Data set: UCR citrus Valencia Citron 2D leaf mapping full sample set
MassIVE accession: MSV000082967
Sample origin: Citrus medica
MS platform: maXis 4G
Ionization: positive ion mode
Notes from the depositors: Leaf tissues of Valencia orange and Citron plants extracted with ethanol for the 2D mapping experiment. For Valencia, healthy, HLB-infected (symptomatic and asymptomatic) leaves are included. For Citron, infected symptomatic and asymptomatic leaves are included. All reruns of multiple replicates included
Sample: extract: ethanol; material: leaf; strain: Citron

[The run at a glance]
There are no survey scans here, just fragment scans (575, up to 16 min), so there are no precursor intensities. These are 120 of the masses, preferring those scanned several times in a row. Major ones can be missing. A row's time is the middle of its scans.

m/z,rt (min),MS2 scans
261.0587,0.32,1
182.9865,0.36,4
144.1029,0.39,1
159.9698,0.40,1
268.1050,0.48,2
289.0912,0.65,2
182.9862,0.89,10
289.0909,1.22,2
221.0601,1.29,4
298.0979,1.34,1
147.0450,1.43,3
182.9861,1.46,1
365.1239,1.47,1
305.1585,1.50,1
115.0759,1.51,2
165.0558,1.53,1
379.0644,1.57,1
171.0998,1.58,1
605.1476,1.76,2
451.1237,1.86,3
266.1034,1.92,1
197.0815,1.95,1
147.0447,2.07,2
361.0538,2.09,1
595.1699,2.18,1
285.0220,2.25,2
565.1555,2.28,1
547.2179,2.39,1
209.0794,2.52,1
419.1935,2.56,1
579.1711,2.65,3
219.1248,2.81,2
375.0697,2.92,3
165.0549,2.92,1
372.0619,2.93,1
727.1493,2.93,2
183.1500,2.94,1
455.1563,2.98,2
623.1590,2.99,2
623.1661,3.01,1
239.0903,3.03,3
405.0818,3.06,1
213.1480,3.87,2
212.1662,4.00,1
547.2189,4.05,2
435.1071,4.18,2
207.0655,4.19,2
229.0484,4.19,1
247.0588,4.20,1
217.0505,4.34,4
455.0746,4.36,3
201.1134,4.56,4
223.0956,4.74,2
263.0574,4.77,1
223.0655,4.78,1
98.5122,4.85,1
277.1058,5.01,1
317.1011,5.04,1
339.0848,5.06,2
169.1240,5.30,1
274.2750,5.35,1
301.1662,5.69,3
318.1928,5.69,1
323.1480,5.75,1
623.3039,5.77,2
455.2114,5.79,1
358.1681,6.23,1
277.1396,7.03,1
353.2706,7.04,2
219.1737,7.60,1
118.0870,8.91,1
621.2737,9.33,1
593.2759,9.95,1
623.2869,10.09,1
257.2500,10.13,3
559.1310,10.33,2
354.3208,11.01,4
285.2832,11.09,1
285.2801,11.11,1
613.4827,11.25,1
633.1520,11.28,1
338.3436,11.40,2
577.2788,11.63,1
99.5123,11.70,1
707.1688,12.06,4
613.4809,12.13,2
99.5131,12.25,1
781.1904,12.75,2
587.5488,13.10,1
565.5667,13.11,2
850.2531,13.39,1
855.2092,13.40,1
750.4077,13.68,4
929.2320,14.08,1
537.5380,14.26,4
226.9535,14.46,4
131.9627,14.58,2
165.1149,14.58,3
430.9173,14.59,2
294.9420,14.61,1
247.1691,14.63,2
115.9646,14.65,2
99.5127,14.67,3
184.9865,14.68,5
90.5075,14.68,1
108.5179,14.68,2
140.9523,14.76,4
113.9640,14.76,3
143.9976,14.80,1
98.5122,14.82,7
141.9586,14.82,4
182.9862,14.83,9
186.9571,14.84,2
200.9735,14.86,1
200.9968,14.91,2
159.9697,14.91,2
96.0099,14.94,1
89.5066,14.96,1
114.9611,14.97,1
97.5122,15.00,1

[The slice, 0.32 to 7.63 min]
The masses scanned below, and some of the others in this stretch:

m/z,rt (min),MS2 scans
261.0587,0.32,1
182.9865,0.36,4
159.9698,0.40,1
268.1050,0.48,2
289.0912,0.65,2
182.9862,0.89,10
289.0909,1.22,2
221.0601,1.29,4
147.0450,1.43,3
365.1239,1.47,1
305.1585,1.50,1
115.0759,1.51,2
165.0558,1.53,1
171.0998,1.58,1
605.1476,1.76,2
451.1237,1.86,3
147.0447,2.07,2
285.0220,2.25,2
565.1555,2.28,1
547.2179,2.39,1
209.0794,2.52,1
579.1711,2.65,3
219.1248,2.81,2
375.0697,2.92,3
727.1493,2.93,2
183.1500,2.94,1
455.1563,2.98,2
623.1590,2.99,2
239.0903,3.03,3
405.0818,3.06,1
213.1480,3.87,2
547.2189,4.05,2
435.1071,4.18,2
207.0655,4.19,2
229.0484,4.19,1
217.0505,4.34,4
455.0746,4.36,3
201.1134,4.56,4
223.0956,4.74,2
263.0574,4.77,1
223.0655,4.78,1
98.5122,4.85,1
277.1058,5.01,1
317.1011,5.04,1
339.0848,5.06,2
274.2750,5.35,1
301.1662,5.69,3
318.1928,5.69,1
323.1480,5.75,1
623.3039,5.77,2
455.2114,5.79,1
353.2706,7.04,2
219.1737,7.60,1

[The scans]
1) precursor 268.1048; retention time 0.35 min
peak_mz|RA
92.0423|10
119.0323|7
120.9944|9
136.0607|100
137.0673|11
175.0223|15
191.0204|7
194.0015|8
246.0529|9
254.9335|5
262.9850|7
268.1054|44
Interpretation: C10H14N5O4+; most likely C10H13N5O4 as [M+H]+. No structure assigned.
Possible structures for C10H13N5O4 [M+H]+ (probability):
- 0.30 Adenosine, Nc1ncnc2c1ncn2C1OC(CO)C(O)C1O
- 0.70 none of these

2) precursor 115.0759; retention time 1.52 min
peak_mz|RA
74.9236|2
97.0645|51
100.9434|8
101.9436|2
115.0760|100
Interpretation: C6H11O2+; most likely C6H10O2 as [M+H]+. No structure assigned.
Possible structures for C6H10O2 [M+H]+ (probability):
- 0.13 Caprolactone, O=C1CCCCCO1
- 0.04 Gamma-Caprolactone, CCC1CCC(=O)O1
- 0.03 Hexane-2,5-dione, CC(=O)CCC(C)=O
- 0.80 none of these
Peak assignments:
- m/z 115.0760 precursor
- m/z 97.0645 C6H9O+

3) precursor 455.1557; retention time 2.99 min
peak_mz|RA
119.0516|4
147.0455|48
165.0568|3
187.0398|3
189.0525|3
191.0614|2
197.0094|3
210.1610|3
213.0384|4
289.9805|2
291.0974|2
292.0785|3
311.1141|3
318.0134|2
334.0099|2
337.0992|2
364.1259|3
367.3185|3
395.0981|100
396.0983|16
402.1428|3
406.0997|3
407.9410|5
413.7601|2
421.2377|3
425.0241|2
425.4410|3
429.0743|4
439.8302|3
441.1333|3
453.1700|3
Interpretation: Tentative composition C21H27O11+. A better scan would help confirm this.
Peak assignments:
- m/z 395.0981 C18H19O10+

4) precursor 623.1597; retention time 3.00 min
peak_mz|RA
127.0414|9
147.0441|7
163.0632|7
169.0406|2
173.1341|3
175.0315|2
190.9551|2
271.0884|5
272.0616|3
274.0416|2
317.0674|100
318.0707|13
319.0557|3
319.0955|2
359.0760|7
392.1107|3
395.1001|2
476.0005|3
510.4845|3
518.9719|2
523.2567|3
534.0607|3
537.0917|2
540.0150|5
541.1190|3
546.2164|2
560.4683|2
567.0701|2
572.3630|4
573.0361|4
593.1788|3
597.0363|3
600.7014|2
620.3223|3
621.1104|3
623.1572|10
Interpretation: C28H31O16+; most likely C28H30O16 as [M+H]+. No structure assigned.

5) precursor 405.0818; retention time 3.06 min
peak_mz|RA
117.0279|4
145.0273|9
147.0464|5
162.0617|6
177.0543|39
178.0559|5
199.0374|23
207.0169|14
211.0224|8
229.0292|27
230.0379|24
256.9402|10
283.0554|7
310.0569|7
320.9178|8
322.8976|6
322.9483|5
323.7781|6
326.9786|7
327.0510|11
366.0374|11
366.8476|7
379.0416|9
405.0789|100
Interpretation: C17H18NaO10+; most likely C17H18O10 as [M+Na]+. No structure assigned. A better scan would help confirm this.
Possible structures for C17H18O10 [M+Na]+ (probability):
- 0.19 COC(=O)C(O)C1OC(=O)C(O)C1OC(=O)C=Cc1ccc(O)c(OC)c1
- 0.08 COC(=O)C(CC(=O)O)C(OC(=O)C=Cc1ccc(O)c(OC)c1)C(=O)O (in silico)
- 0.03 COC(=O)C(OC(=O)C=Cc1ccc(O)c(OC)c1)C(CC(=O)O)C(=O)O (in silico)
- 0.70 none of these
Peak assignments:
- m/z 405.0789 precursor
- m/z 327.0510 C17H11O7+
- m/z 283.0554 C14H12NaO5+
- m/z 177.0543 C10H9O3+
- m/z 145.0273 C9H5O2+

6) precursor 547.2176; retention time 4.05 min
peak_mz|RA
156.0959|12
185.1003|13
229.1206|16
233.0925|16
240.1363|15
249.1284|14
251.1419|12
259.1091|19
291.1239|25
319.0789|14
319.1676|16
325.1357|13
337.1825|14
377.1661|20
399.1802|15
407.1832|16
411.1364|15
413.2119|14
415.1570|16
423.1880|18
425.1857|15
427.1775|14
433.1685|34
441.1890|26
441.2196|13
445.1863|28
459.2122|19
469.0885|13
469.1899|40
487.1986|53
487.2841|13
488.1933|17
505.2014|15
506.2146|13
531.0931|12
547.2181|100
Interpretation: Tentative composition C28H35O11+.
Peak assignments:
- m/z 547.2181 precursor
- m/z 505.2014 C26H33O10+
- m/z 487.1986 C26H31O9+
- m/z 445.1863 C24H29O8+
- m/z 441.1890 C25H29O7+
- m/z 433.1685 C19H29O11+
- m/z 427.1775 C24H27O7+
- m/z 415.1570 C19H27O10+
- m/z 407.1832 C25H27O5+
- m/z 399.1802 C23H27O6+
- m/z 319.1676 C22H23O2+
- m/z 319.0789 C16H15O7+
- m/z 291.1239 C16H19O5+
- m/z 259.1091 C19H15O+
- m/z 251.1419 C18H19O+
- m/z 249.1284 C18H17O+
- m/z 229.1206 C15H17O2+

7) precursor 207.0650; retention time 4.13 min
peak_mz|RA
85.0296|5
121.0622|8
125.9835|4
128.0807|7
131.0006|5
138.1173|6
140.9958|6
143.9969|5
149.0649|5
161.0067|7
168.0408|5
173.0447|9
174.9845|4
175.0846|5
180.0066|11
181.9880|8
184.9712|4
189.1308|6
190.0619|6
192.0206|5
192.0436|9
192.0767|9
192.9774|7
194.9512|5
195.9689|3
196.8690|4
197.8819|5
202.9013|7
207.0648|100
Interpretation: The ion is C11H11O4+. A better scan would help confirm this.

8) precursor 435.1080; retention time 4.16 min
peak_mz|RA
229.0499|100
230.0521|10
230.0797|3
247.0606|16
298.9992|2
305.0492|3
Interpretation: The ion is C22H20NaO8+.
Peak assignments:
- m/z 247.0606 C13H11O5+
- m/z 229.0499 C13H9O4+

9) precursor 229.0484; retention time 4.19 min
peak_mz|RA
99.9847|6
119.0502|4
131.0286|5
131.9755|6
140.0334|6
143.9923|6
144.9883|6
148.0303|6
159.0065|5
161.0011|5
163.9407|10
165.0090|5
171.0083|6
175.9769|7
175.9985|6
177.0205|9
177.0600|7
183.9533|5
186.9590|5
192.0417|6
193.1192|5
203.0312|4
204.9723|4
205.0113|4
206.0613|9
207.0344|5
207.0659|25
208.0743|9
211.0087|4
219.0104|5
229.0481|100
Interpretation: The ion is C11H10NaO4+. This ion alone may not settle the call.

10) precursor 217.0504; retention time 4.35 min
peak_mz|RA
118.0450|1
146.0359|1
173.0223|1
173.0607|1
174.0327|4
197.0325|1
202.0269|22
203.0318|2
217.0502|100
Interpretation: Likely Bergapten, COc1c2ccoc2cc2oc(=O)ccc12 or a close isomer (C12H8O4, [M+H]+).
Possible structures for C12H8O4 [M+H]+ (probability):
- 0.46 Bergapten, COc1c2ccoc2cc2oc(=O)ccc12
- 0.06 methoxsalen, COc1c2occc2cc2ccc(=O)oc12
- 0.06 4-methoxyfuro[2,3-f]chromen-7-one, COc1cc2oc(=O)ccc2c2occc12
- 0.42 none of these

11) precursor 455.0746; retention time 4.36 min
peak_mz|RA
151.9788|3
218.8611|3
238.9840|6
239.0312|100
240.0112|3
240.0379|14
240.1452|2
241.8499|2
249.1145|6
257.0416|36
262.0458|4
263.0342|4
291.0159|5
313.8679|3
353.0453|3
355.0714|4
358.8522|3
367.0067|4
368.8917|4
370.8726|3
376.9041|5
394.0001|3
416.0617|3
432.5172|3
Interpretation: Elutes with scan 10, and together they fit one molecule, C12H8O4, as [M+H]+ there and [2M+Na]+ here. The ion is then C24H16NaO8+.

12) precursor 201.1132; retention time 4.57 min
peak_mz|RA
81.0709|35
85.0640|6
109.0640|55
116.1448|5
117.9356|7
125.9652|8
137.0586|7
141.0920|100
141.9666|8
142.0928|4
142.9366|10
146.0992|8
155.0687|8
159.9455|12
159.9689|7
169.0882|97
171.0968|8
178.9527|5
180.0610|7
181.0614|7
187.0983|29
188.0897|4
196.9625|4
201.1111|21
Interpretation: The ion is C10H17O4+. A better scan would help confirm this.

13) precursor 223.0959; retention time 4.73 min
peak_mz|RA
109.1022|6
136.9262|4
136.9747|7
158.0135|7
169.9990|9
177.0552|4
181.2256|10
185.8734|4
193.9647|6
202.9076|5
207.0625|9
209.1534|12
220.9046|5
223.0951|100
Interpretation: Tentative composition C10H16NaO4+. This ion alone may not settle the call.

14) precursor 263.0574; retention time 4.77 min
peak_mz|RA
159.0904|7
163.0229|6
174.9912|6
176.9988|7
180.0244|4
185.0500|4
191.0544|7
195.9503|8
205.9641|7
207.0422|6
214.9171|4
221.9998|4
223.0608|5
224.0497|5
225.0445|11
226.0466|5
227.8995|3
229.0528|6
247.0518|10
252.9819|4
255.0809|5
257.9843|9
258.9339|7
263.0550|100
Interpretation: Reads as siloxane background ion. A better scan would help confirm this.

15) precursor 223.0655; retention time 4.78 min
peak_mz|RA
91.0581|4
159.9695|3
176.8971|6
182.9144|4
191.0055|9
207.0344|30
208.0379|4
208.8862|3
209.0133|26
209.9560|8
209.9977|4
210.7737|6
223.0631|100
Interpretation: Reads as siloxane background ion. A better scan would help confirm this.

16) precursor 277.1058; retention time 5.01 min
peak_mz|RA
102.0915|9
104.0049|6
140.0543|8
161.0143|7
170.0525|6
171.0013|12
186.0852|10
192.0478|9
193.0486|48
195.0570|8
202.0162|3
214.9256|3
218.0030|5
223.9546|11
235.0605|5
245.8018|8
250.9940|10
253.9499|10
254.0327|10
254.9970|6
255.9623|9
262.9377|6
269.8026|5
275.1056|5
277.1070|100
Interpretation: Tentative composition C15H17O5+. A better scan would help confirm this.

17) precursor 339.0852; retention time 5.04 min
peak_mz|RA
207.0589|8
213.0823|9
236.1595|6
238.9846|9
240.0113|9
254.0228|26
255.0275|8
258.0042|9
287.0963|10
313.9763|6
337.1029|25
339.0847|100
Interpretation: Tentative composition C17H16NaO6+. A better scan would help confirm this.

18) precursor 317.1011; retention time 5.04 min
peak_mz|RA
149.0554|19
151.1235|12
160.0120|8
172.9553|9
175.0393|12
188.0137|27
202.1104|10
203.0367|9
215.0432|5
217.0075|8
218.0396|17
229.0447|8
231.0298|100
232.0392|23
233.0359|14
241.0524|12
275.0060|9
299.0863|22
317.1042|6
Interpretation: C17H17O6+; most likely C17H16O6 as [M+H]+. No structure assigned.

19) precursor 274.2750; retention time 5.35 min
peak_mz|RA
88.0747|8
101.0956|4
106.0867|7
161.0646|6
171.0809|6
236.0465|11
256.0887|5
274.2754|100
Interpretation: Tentative composition C16H36NO2+.

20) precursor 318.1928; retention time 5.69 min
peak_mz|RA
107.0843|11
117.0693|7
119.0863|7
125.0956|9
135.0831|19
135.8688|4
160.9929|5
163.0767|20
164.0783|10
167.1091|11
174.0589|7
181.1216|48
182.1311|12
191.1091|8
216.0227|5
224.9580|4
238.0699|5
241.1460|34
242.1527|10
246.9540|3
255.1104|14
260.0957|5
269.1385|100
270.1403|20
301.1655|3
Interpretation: C15H28NO6+; most likely C15H24O6 as [M+NH4]+. No structure assigned. A better scan would help confirm this.
Peak assignments:
- m/z 269.1385 C14H21O5+
- m/z 181.1216 C11H17O2+
- m/z 125.0956 C8H13O+
- m/z 119.0863 C9H11+
- m/z 117.0693 C9H9+
- m/z 107.0843 C8H11+

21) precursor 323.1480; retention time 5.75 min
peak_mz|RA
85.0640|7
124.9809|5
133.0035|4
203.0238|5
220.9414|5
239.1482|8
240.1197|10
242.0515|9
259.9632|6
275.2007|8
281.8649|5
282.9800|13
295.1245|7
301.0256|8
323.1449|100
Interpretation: Elutes with scan 20, and the two masses fit one molecule, C15H24O6, as [M+NH4]+ there and [M+Na]+ here. So this ion is probably C15H24NaO6+.

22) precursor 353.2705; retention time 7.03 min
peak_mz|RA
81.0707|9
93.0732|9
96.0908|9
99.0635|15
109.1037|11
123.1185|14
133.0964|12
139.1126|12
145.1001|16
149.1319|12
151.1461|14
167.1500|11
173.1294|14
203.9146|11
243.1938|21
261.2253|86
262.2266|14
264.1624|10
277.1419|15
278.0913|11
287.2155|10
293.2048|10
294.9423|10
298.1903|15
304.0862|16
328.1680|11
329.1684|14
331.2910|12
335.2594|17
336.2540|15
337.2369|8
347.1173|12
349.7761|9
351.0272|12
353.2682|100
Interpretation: The ion is C21H37O4+. A better scan would help confirm this. Much of the strong signal is not assigned to this ion.

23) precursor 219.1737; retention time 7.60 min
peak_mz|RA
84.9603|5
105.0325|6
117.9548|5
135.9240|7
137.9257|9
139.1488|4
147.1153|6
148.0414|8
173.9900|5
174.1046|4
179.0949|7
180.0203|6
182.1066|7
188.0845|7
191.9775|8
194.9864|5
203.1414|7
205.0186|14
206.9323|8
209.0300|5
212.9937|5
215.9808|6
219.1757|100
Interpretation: Tentative composition C15H23O+. A better scan would help confirm this.

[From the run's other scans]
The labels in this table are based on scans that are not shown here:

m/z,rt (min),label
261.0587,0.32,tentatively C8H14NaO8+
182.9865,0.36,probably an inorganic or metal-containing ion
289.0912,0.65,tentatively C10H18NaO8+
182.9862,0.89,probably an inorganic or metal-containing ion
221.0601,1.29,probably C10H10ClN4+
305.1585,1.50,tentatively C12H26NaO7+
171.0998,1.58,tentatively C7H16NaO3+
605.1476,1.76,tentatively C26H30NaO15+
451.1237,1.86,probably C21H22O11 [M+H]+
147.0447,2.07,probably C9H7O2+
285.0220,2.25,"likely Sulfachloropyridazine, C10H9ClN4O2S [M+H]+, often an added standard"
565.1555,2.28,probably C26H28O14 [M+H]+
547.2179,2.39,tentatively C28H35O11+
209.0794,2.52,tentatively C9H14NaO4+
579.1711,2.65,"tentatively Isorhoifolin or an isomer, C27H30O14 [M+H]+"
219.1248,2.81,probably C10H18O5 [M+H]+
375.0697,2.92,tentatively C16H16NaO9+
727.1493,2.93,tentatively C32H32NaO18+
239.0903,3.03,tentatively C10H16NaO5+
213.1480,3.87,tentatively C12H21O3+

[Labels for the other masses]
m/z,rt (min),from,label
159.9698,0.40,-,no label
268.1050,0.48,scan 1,probably C10H13N5O4 [M+H]+
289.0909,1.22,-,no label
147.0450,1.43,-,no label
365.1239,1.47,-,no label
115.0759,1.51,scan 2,probably C6H10O2 [M+H]+
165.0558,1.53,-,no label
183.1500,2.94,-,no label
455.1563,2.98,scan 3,tentatively C21H27O11+
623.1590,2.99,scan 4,probably C28H30O16 [M+H]+
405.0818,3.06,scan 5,probably C17H18O10 [M+Na]+
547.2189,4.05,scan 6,tentatively C28H35O11+
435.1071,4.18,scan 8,C22H20NaO8+
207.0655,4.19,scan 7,probably C11H11O4+
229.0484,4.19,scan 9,probably C11H10NaO4+
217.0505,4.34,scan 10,"likely Bergapten or an isomer, C12H8O4 [M+H]+"
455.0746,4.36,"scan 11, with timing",probably [2M+Na]+ of the molecule that gives 217.0505 (likely Bergapten or an isomer)
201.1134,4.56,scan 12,probably C10H17O4+
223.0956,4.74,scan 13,tentatively C10H16NaO4+
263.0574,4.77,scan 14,probably a siloxane background ion
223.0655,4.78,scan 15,probably a siloxane background ion
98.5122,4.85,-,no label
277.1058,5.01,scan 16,tentatively C15H17O5+
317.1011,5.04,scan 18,probably C17H16O6 [M+H]+
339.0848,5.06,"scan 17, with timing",probably [M+Na]+ of the molecule that gives 317.1011 (C17H16O6)
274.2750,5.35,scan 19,tentatively C16H36NO2+
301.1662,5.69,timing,probably [M+H]+ of the molecule that gives 318.1928 (C15H24O6)
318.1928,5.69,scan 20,probably C15H24O6 [M+NH4]+
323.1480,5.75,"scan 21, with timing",probably [M+Na]+ of the molecule that gives 318.1928 (C15H24O6)
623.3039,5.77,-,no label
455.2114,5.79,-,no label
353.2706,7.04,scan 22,probably C21H37O4+ (the spectrum may be mixed)
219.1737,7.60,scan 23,tentatively C15H23O+

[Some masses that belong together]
- At 4.34 min, 2 masses probably come from one molecule, likely Bergapten or an isomer (C12H8O4): 217.0505 [M+H]+ and 455.0746 [2M+Na]+.
- At 5.04 min, 2 masses probably come from one molecule, C17H16O6: 317.1011 [M+H]+ and 339.0848 [M+Na]+.
- At 5.69 min, 3 masses probably come from one molecule, C15H24O6: 318.1928 [M+NH4]+, 301.1662 [M+H]+ and 323.1480 [M+Na]+.